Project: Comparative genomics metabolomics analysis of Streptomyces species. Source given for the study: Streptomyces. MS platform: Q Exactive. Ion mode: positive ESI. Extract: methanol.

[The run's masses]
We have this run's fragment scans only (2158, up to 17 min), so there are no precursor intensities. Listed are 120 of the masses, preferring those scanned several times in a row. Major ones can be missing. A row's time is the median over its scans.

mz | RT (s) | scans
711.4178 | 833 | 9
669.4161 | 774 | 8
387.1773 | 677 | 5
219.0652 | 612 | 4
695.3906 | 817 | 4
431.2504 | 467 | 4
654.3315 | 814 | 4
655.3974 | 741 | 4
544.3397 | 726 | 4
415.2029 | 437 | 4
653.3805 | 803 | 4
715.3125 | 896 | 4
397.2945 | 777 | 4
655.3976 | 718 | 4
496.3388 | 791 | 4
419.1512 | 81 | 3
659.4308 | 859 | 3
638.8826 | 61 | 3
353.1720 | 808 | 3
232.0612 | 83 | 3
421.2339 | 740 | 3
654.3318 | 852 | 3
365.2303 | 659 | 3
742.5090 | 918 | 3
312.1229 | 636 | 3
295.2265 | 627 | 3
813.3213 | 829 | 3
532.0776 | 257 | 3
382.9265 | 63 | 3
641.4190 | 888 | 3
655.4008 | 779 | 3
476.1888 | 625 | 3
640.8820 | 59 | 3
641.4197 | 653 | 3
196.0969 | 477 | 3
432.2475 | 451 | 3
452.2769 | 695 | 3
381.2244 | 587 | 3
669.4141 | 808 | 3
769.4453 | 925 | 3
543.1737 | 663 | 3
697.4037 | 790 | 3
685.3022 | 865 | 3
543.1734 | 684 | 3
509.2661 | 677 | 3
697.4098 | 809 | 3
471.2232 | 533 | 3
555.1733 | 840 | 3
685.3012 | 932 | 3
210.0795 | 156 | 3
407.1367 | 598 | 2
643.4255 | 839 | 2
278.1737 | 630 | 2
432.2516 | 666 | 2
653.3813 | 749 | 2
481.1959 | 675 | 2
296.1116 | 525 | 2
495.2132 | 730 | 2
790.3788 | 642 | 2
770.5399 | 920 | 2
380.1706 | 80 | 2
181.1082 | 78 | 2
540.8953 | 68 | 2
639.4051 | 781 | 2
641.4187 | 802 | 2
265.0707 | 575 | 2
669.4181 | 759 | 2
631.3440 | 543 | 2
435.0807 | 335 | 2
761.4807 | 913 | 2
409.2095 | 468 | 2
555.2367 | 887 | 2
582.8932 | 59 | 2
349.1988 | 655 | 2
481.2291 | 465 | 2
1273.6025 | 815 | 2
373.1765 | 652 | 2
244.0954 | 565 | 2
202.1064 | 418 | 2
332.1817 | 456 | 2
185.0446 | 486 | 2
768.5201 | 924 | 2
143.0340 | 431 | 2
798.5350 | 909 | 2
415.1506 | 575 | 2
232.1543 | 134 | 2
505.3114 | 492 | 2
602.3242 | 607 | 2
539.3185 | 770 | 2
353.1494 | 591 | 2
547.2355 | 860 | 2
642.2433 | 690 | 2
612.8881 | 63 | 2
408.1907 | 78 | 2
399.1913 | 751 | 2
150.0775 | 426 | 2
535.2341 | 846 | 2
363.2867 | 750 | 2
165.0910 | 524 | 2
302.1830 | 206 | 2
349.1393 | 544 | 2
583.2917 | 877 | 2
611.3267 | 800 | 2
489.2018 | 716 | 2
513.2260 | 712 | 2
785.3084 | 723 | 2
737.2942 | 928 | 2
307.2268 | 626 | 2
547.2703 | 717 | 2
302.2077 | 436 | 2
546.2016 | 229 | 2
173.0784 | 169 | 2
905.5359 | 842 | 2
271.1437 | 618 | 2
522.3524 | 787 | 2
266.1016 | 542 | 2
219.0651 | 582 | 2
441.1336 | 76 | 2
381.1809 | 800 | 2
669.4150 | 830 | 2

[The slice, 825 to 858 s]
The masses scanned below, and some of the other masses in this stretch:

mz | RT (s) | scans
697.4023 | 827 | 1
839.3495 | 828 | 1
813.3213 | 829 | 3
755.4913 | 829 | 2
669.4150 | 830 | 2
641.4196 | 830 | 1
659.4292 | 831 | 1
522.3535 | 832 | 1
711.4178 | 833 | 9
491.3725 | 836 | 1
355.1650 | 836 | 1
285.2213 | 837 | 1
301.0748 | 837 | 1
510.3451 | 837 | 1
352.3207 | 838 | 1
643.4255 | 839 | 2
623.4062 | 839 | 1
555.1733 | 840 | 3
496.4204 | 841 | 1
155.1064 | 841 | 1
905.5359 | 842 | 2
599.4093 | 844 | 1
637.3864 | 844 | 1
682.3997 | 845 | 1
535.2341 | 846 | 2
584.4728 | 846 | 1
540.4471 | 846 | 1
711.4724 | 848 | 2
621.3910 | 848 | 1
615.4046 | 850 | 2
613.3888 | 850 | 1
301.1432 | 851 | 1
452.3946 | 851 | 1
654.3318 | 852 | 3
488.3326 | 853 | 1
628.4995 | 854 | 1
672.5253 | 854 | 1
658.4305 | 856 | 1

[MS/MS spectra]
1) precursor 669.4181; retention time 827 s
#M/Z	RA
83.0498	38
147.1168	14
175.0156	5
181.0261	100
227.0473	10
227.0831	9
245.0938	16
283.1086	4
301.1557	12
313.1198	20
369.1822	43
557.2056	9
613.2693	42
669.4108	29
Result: By mass alone: 147.1168 C11H15+, 83.0498 C5H7O+.

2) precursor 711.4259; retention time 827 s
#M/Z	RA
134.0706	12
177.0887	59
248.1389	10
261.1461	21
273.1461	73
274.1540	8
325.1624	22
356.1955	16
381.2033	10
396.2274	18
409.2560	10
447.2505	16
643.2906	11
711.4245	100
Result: Not annotated.

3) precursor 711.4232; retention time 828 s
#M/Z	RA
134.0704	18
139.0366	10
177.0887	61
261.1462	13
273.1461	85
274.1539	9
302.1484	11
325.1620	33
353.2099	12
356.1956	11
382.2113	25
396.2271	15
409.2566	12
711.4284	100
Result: No confident match or formula.

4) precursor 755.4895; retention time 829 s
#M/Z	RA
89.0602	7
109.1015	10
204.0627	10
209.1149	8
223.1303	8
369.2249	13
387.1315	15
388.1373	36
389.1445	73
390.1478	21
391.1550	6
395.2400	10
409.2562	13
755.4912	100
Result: By mass alone: 109.1015 C8H13+, 89.0602 C4H9O2+.

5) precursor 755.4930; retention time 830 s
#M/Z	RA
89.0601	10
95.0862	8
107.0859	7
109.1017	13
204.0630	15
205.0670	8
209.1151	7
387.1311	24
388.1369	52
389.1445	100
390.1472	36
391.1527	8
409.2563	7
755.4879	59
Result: By mass alone: 109.1017 C8H13+, 107.0859 C8H11+, 95.0862 C7H11+, 89.0601 C4H9O2+.

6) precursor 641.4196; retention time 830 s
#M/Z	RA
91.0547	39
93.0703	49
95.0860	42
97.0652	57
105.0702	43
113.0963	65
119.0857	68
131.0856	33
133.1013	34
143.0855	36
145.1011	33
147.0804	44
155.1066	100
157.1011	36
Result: [M+H]+ of C42H56O5; a weak lead is Crassostreaxanthin A acetate, CC(=O)CC1CC(C)C(C)(CC(=O)C(C)=CC=CC(C)=CC=CC=C(C)C=CC=C(C)C#CC2=C(C)CC(OC(C)=O)CC2(C)C)O1 or something close to it. Class: Prenol lipids.
Assigned peaks: 157.1011: C12H13+; 155.1066: C9H15O2+; 147.0804: C10H11O+; 145.1011: C11H13+; 143.0855: C11H11+; 133.1013: C10H13+; 131.0856: C10H11+; 119.0857: C9H11+; 113.0963: C7H13O+; 105.0702: C8H9+; 97.0652: C6H9O+; 95.0860: C7H11+; 93.0703: C7H9+; 91.0547: C7H7+
Structure candidates, most likely first: Crassostreaxanthin A acetate, CC(=O)CC1CC(C)C(C)(CC(=O)C(C)=CC=CC(C)=CC=CC=C(C)C=CC=C(C)C#CC2=C(C)CC(OC(C)=O)CC2(C)C)O1 as [M+H]+, p=0.29; Fucoxanthin, CC(=O)OC1CC(C)(C)C(=C=CC(C)=CC=CC(C)=CC=CC=C(C)C=CC=C(C)C(=O)CC23OC2(C)CC(O)CC3(C)C)C(C)(O)C1 as [M+H-H2O]+, p=0.05; CC(=O)CC(O)CC(C)=C(C)CC(=O)C(C)=CC=CC(C)=CC=CC=C(C)C=CC=C(C)C#CC1=C(C)CC(OC(C)=O)CC1(C)C as [M+H]+, p=0.03; other, p=0.63

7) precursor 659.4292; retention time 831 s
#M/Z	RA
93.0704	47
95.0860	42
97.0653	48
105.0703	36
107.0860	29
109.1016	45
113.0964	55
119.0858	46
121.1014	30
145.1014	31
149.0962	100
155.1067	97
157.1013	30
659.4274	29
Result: Tentative: Fucoxanthin (C42H58O6, [M+H]+), CC(=O)OC1CC(C)(C)C(=C=CC(C)=CC=CC(C)=CC=CC=C(C)C=CC=C(C)C(=O)CC23OC2(C)CC(O)CC3(C)C)C(C)(O)C1, or a close isomer. Compound class: Lipids and lipid-like molecules > Prenol lipids.
Assigned peaks: 659.4274: C42H59O6+ (precursor); 157.1013: C12H13+; 149.0962: C10H13O+; 145.1014: C11H13+; 121.1014: C9H13+; 119.0858: C9H11+; 109.1016: C8H13+; 107.0860: C8H11+; 105.0703: C8H9+; 95.0860: C7H11+; 93.0704: C7H9+

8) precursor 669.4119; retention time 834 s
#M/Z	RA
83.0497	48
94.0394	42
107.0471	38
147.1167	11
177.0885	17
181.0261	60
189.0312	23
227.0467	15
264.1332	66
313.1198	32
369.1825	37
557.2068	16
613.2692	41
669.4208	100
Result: By mass alone: 83.0497 C5H7O+.

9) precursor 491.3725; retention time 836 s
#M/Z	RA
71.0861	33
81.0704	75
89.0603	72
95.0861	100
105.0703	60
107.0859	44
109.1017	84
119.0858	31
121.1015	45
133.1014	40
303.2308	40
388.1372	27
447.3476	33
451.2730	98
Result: Tentative composition C30H51O5+.
Assigned peaks: 447.3476: C28H47O4+ (loss of C2H4O); 133.1014: C10H13+; 121.1015: C9H13+; 119.0858: C9H11+; 109.1017: C8H13+; 107.0859: C8H11+; 105.0703: C8H9+; 95.0861: C7H11+; 81.0704: C6H9+; 71.0861: C5H11+

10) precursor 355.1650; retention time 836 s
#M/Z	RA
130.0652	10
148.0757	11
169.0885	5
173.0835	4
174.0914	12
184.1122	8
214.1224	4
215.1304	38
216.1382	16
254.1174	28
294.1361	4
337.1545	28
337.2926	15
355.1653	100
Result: Tentatively Asperorydine H, CNc1cccc2c1C(=O)C1C3C(O)=C(C(C)=O)C(=O)N3C(C)(C)C1C2 (C20H22N2O4, [M+H]+).
Assigned peaks: 355.1653: C20H23N2O4+ (precursor); 294.1361: C18H18N2O2+•; 254.1174: C16H16NO2+; 216.1382: C14H18NO+; 215.1304: C14H17NO+•; 214.1224: C14H16NO+; 184.1122: C13H14N+; 174.0914: C11H12NO+; 173.0835: C11H11NO+•; 169.0885: C12H11N+•; 148.0757: C9H10NO+; 130.0652: C9H8N+
Structure candidates for C20H22N2O4 [M+H]+, most likely first: Asperorydine H, CNc1cccc2c1C(=O)C1C3C(O)=C(C(C)=O)C(=O)N3C(C)(C)C1C2, p=0.65; other, p=0.35

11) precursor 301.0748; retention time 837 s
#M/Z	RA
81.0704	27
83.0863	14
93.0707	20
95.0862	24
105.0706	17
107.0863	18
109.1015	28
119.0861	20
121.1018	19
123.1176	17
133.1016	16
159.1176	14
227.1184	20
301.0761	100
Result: By mass alone: 159.1176 C12H15+, 133.1016 C10H13+, 123.1176 C9H15+, 121.1018 C9H13+, 119.0861 C9H11+, 109.1015 C8H13+, 105.0706 C8H9+, 95.0862 C7H11+, 81.0704 C6H9+.

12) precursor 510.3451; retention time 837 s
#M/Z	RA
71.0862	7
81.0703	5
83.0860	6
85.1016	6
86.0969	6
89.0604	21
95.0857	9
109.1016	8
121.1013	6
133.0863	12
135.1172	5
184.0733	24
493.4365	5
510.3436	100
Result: Candidate ion formulas, none certain: C25H52NO7S+ 0.12. By mass alone: 135.1172 C10H15+, 133.0863 C6H13O3+, 121.1013 C9H13+, 109.1016 C8H13+, 95.0857 C7H11+, 89.0604 C4H9O2+, 86.0969 C5H12N+, 85.1016 C6H13+, 83.0860 C6H11+, 81.0703 C6H9+, 71.0862 C5H11+. Often a marker: 133.0863 (polyethylene glycol unit), 89.0604 (polyethylene glycol unit); isomers are possible.

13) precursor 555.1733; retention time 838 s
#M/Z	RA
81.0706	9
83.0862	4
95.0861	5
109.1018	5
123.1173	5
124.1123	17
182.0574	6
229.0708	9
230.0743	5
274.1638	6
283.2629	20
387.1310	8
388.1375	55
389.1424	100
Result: By mass alone: 124.1123 C8H14N+, 123.1173 C9H15+, 95.0861 C7H11+.

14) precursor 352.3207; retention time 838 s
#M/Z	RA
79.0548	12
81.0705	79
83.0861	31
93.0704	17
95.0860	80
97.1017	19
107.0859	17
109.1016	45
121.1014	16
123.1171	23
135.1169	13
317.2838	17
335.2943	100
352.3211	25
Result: The ion is C22H42NO2+.
Assigned peaks: 352.3211: C22H42NO2+ (precursor); 317.2838: C22H37O+ (loss of H2O + NH3); 135.1169: C10H15+; 123.1171: C9H15+; 121.1014: C9H13+; 109.1016: C8H13+; 107.0859: C8H11+; 97.1017: C7H13+; 95.0860: C7H11+; 93.0704: C7H9+; 83.0861: C6H11+; 81.0705: C6H9+; 79.0548: C6H7+

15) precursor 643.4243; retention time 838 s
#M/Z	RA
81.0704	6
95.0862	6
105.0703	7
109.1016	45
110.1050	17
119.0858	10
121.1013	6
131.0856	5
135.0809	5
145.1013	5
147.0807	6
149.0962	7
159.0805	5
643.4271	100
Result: By mass alone: 159.0805 C11H11O+, 149.0962 C10H13O+, 145.1013 C11H13+, 135.0809 C9H11O+, 131.0856 C10H11+, 121.1013 C9H13+, 119.0858 C9H11+, 109.1016 C8H13+, 105.0703 C8H9+, 95.0862 C7H11+, 81.0704 C6H9+.

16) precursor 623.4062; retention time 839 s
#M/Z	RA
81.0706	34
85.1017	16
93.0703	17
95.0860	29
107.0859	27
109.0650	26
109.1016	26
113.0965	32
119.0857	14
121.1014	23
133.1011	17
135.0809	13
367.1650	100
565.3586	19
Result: Ion C40H56NaO4+, likely [M+Na]+ of C40H56O4; structure open. This scan alone may not settle the call.
Assigned peaks: 135.0809: C9H11O+; 133.1011: C10H13+; 121.1014: C9H13+; 119.0857: C9H11+; 113.0965: C7H13O+; 109.1016: C8H13+; 109.0650: C7H9O+; 107.0859: C8H11+; 95.0860: C7H11+; 93.0703: C7H9+; 85.1017: C6H13+; 81.0706: C6H9+
Structure candidates for C40H56O4 [M+Na]+, most likely first: violaxanthin, CC(C=CC=C(C)C=CC12OC1(C)CC(O)CC2(C)C)=CC=CC=C(C)C=CC=C(C)C=CC12OC1(C)CC(O)CC2(C)C, p=0.04; capsorubin, CC(C=CC=C(C)C=CC(=O)C1(C)CC(O)CC1(C)C)=CC=CC=C(C)C=CC=C(C)C=CC(=O)C1(C)CC(O)CC1(C)C, p=0.03; 9'-cis-neoxanthin, CC(C=C=C1C(C)(C)CC(O)CC1(C)O)=CC=CC(C)=CC=CC=C(C)C=CC=C(C)C=CC12OC1(C)CC(O)CC2(C)C, p=0.03; other, p=0.90

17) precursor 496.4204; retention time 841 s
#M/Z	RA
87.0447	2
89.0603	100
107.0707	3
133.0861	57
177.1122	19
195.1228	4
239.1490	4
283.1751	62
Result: Ion C26H58NO7+, likely [M+NH4]+ of C26H54O7; structure open. Class: Organooxygen compounds.
Assigned peaks: 283.1751: C12H27O7+; 195.1228: C8H19O5+

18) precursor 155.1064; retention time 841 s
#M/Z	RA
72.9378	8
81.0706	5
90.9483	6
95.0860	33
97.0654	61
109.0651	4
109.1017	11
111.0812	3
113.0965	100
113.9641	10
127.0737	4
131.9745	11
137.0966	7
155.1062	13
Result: Ion C9H15O2+, likely [M+H]+ of C9H14O2; structure open.
Assigned peaks: 155.1062: C9H15O2+ (precursor); 137.0966: C9H13O+ (loss of H2O); 113.0965: C7H13O+ (loss of C2H2O); 109.1017: C8H13+ (loss of CH2O2); 109.0651: C7H9O+ (loss of C2H6O); 97.0654: C6H9O+ (loss of C3H6O); 95.0860: C7H11+ (loss of C2H4O2); 81.0706: C6H9+ (loss of C3H6O2)
Structure candidates for C9H14O2 [M+H]+, most likely first: non-5-ene-2,4-dione, CCCC=CC(=O)CC(C)=O, p=0.24; 4-methyloct-3-ene-2,7-dione, CC(=O)C=C(C)CCC(C)=O, p=0.10; 3-ethylideneheptane-2,6-dione, CC=C(CCC(C)=O)C(C)=O, p=0.05; non-3-ene-2,7-dione, CCC(=O)CCC=CC(C)=O, p=0.03; other, p=0.58

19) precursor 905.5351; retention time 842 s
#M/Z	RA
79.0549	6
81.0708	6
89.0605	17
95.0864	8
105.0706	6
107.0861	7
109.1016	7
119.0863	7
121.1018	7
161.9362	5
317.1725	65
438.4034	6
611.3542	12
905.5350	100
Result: By mass alone: 121.1018 C9H13+, 119.0863 C9H11+, 109.1016 C8H13+, 107.0861 C8H11+, 105.0706 C8H9+, 79.0549 C6H7+.

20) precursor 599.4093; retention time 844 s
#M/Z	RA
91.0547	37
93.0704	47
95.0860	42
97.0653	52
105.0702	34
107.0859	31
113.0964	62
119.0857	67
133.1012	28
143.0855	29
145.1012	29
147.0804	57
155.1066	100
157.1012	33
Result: The ion is C40H55O4+. Class: Prenol lipids. This scan alone may not settle the call.
Assigned peaks: 157.1012: C12H13+; 155.1066: C9H15O2+; 147.0804: C10H11O+; 145.1012: C11H13+; 143.0855: C11H11+; 133.1012: C10H13+; 119.0857: C9H11+; 113.0964: C7H13O+; 107.0859: C8H11+; 105.0702: C8H9+; 97.0653: C6H9O+; 95.0860: C7H11+; 93.0704: C7H9+; 91.0547: C7H7+

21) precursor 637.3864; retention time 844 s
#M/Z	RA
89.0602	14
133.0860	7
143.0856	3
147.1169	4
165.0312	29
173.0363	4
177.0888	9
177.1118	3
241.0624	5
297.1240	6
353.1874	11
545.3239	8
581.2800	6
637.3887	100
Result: Tentative composition C40H54NaO5+. This ion alone may not settle the call.
Assigned peaks: 637.3887: C40H54NaO5+ (precursor); 545.3239: C33H46NaO5+ (loss of C7H8); 241.0624: C16H10NaO+; 177.0888: C9H14NaO2+; 165.0312: C10H6NaO+; 147.1169: C11H15+; 143.0856: C11H11+

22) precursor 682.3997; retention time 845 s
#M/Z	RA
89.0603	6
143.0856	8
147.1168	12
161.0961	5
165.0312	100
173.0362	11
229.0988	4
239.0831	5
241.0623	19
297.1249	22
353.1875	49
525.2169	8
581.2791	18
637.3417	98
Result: By mass alone: 161.0961 C11H13O+, 147.1168 C11H15+, 143.0856 C11H11+, 89.0603 C4H9O2+.

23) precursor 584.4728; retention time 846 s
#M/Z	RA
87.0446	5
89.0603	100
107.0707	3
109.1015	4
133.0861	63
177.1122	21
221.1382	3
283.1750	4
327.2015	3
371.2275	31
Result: [M+NH4]+ of C30H62O9; a weak lead is CCCCCCCCCCCCCCOCCOCCOCCOCCOCCOCCOCCOCCO or something close to it.
Assigned peaks: 371.2275: C16H35O9+; 177.1122: C8H17O4+; 133.0861: C6H13O3+; 109.1015: C8H13+; 89.0603: C4H9O2+; 87.0446: C4H7O2+

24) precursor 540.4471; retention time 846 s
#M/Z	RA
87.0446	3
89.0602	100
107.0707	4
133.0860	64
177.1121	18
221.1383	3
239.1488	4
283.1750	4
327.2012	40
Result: [M+NH4]+ of C28H58O8; a weak lead is CCCCCCCCCCCCCCOCCOCCOCCOCCOCCOCCOCCO or something close to it.
Assigned peaks: 327.2012: C14H31O8+

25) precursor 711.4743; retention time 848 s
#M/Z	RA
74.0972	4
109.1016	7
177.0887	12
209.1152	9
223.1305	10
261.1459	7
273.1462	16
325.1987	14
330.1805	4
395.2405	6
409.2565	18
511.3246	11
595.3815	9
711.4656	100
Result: By mass alone: 109.1016 C8H13+.

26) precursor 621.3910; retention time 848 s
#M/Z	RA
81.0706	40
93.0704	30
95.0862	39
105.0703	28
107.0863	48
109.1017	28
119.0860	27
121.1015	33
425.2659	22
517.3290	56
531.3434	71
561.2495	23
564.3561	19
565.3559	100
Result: Tentative composition C40H54NaO4+. This ion alone may not settle the call.
Assigned peaks: 517.3290: C32H46NaO4+; 121.1015: C9H13+; 119.0860: C9H11+; 109.1017: C8H13+; 107.0863: C8H11+; 105.0703: C8H9+; 95.0862: C7H11+; 93.0704: C7H9+; 81.0706: C6H9+

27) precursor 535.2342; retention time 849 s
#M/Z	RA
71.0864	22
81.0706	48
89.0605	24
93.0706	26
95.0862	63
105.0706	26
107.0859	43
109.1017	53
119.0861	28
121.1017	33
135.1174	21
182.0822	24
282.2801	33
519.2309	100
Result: By mass alone: 135.1174 C10H15+, 121.1017 C9H13+, 119.0861 C9H11+, 109.1017 C8H13+, 107.0859 C8H11+, 105.0706 C8H9+, 95.0862 C7H11+, 93.0706 C7H9+, 81.0706 C6H9+.

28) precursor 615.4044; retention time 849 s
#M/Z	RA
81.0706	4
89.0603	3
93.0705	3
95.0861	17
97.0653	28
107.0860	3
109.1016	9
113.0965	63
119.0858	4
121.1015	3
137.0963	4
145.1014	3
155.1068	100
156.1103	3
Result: Tentative composition C40H55O5+.
Assigned peaks: 155.1068: C9H15O2+; 113.0965: C7H13O+; 109.1016: C8H13+; 97.0653: C6H9O+; 95.0861: C7H11+

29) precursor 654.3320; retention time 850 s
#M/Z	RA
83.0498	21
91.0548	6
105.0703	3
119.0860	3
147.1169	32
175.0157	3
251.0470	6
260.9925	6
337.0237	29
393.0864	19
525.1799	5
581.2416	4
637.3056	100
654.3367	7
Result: Tentative composition C33H54NO8P2+.
Assigned peaks: 654.3367: C33H54NO8P2+ (precursor); 637.3056: C33H51O8P2+ (loss of NH3); 393.0864: C15H23O8P2+; 337.0237: C11H15O8P2+; 260.9925: C5H11O8P2+; 251.0470: C12H12O4P+; 147.1169: C11H15+; 91.0548: C7H7+; 83.0498: C5H7O+
Structure candidates for C33H50O8P2 [M+NH4]+, most likely first: CC(C)(C)c1ccc(OP2(=O)OCC3(CO2)COP(=O)(Oc2ccc(C(C)(C)C)cc2C(C)(C)C)OC3)c(C(C)(C)C)c1, p=0.31; other, p=0.69

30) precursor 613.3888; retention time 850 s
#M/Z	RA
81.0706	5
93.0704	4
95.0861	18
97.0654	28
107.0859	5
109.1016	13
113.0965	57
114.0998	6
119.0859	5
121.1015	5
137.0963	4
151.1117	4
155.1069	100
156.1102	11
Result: Candidate ion formulas, none certain: C40H53O5+ 0.74. The first would be C40H52O5 as [M+H]+. Assuming C40H53O5+: assigned ions: 155.1069 C9H15O2+, 151.1117 C10H15O+, 137.0963 C9H13O+, 121.1015 C9H13+, 119.0859 C9H11+, 113.0965 C7H13O+, 109.1016 C8H13+, 107.0859 C8H11+, 97.0654 C6H9O+, 95.0861 C7H11+, 93.0704 C7H9+, 81.0706 C6H9+.

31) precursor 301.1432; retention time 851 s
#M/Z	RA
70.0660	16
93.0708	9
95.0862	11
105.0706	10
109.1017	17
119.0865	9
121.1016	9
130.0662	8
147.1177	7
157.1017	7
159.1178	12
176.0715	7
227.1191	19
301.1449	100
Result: By mass alone: 157.1017 C12H13+, 147.1177 C11H15+, 121.1016 C9H13+, 109.1017 C8H13+, 105.0706 C8H9+, 95.0862 C7H11+.

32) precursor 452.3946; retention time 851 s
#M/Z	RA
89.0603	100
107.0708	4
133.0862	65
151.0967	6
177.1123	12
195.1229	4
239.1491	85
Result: [M+NH4]+ of C24H50O6; probably CCCCCCCCCCCCCCOCCOCCOCCOCCOCCO or a near isomer. Class: Organooxygen compounds.
Assigned peaks: 239.1491: C10H23O6+; 195.1229: C8H19O5+; 151.0967: C6H15O4+; 107.0708: C4H11O3+

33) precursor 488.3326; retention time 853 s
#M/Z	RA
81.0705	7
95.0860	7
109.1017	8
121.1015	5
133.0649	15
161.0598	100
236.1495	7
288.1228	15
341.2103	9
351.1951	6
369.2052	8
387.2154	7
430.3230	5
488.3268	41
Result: By mass alone: 109.1017 C8H13+, 95.0860 C7H11+, 81.0705 C6H9+.

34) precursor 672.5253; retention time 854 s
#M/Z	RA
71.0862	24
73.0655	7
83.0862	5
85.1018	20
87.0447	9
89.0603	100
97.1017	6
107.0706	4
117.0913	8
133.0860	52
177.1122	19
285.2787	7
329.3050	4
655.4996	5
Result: [M+NH4]+ of C34H70O11; a weak lead is CCCCCCCCCCCCCCOCCOCCOCCOCCOCCOCCOCCOCCOCCOCCO or something close to it. Class: Organooxygen compounds.
Assigned peaks: 655.4996: C34H71O11+ (loss of NH3); 285.2787: C18H37O2+; 177.1122: C8H17O4+; 133.0860: C6H13O3+; 117.0913: C6H13O2+; 97.1017: C7H13+; 89.0603: C4H9O2+; 87.0447: C4H7O2+; 85.1018: C6H13+; 83.0862: C6H11+; 73.0655: C4H9O+; 71.0862: C5H11+

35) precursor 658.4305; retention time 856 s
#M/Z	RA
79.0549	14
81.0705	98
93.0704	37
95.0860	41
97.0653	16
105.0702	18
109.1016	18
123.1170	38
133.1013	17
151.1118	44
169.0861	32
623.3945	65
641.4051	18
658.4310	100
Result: Tentative composition C38H60NO8+.
Assigned peaks: 658.4310: C38H60NO8+ (precursor); 641.4051: C38H57O8+ (loss of NH3); 623.3945: C38H55O7+ (loss of H2O + NH3); 169.0861: C9H13O3+; 151.1118: C10H15O+; 133.1013: C10H13+; 123.1170: C9H15+; 109.1016: C8H13+; 105.0702: C8H9+; 97.0653: C6H9O+; 95.0860: C7H11+; 93.0704: C7H9+; 81.0705: C6H9+; 79.0549: C6H7+

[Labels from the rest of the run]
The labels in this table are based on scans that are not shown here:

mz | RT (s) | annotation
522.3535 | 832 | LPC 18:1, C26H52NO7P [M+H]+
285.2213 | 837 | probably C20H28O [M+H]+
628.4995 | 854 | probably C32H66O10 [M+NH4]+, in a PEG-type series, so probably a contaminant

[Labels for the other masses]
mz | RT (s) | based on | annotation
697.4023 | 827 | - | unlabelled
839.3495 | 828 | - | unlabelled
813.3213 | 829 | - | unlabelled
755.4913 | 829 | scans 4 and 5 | unlabelled
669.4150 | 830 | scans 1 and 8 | unlabelled
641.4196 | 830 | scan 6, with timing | tentatively Crassostreaxanthin A acetate or an isomer, C42H56O5 [M+H]+, though it may just be [M+H-H2O]+ of the molecule that gives 659.4292 (tentatively Fucoxanthin or an isomer)
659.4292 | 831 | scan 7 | tentatively Fucoxanthin or an isomer, C42H58O6 [M+H]+
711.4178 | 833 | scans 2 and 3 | unlabelled
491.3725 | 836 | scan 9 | tentatively C30H51O5+
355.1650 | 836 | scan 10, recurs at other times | tentatively Asperorydine H, C20H22N2O4 [M+H]+ (perhaps background, or a peak's tail)
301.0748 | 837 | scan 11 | unlabelled
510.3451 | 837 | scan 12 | unlabelled
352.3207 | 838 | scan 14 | C22H42NO2+
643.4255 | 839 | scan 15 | unlabelled
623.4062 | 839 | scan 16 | probably C40H56O4 [M+Na]+
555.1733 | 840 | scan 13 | unlabelled
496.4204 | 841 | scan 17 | probably C26H54O7 [M+NH4]+, in a PEG-type series, so probably a contaminant
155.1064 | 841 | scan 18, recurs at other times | probably C9H14O2 [M+H]+ (perhaps background, or a peak's tail)
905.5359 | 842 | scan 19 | unlabelled
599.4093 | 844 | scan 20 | probably C40H55O4+
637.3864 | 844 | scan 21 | tentatively C40H54NaO5+
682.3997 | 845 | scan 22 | unlabelled
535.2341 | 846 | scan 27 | unlabelled
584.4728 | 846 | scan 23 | tentatively CCCCCCCCCCCCCCOCCOCCOCCOCCOCCOCCOCCOCCO or an isomer, C30H62O9 [M+NH4]+, usually a lab contaminant
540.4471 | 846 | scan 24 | tentatively CCCCCCCCCCCCCCOCCOCCOCCOCCOCCOCCOCCO or an isomer, C28H58O8 [M+NH4]+, usually a lab contaminant
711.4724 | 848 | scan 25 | unlabelled
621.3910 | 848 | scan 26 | tentatively C40H54NaO4+
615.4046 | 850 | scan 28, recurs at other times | tentatively C40H55O5+ (perhaps background, or a peak's tail)
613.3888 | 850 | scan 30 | unlabelled
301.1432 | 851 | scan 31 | unlabelled
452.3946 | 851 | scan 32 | likely CCCCCCCCCCCCCCOCCOCCOCCOCCOCCO or an isomer, C24H50O6 [M+NH4]+, usually a lab contaminant
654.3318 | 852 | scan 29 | tentatively C33H54NO8P2+
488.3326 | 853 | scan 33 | unlabelled
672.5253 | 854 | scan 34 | tentatively CCCCCCCCCCCCCCOCCOCCOCCOCCOCCOCCOCCOCCOCCOCCO or an isomer, C34H70O11 [M+NH4]+, usually a lab contaminant
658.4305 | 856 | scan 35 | tentatively C38H60NO8+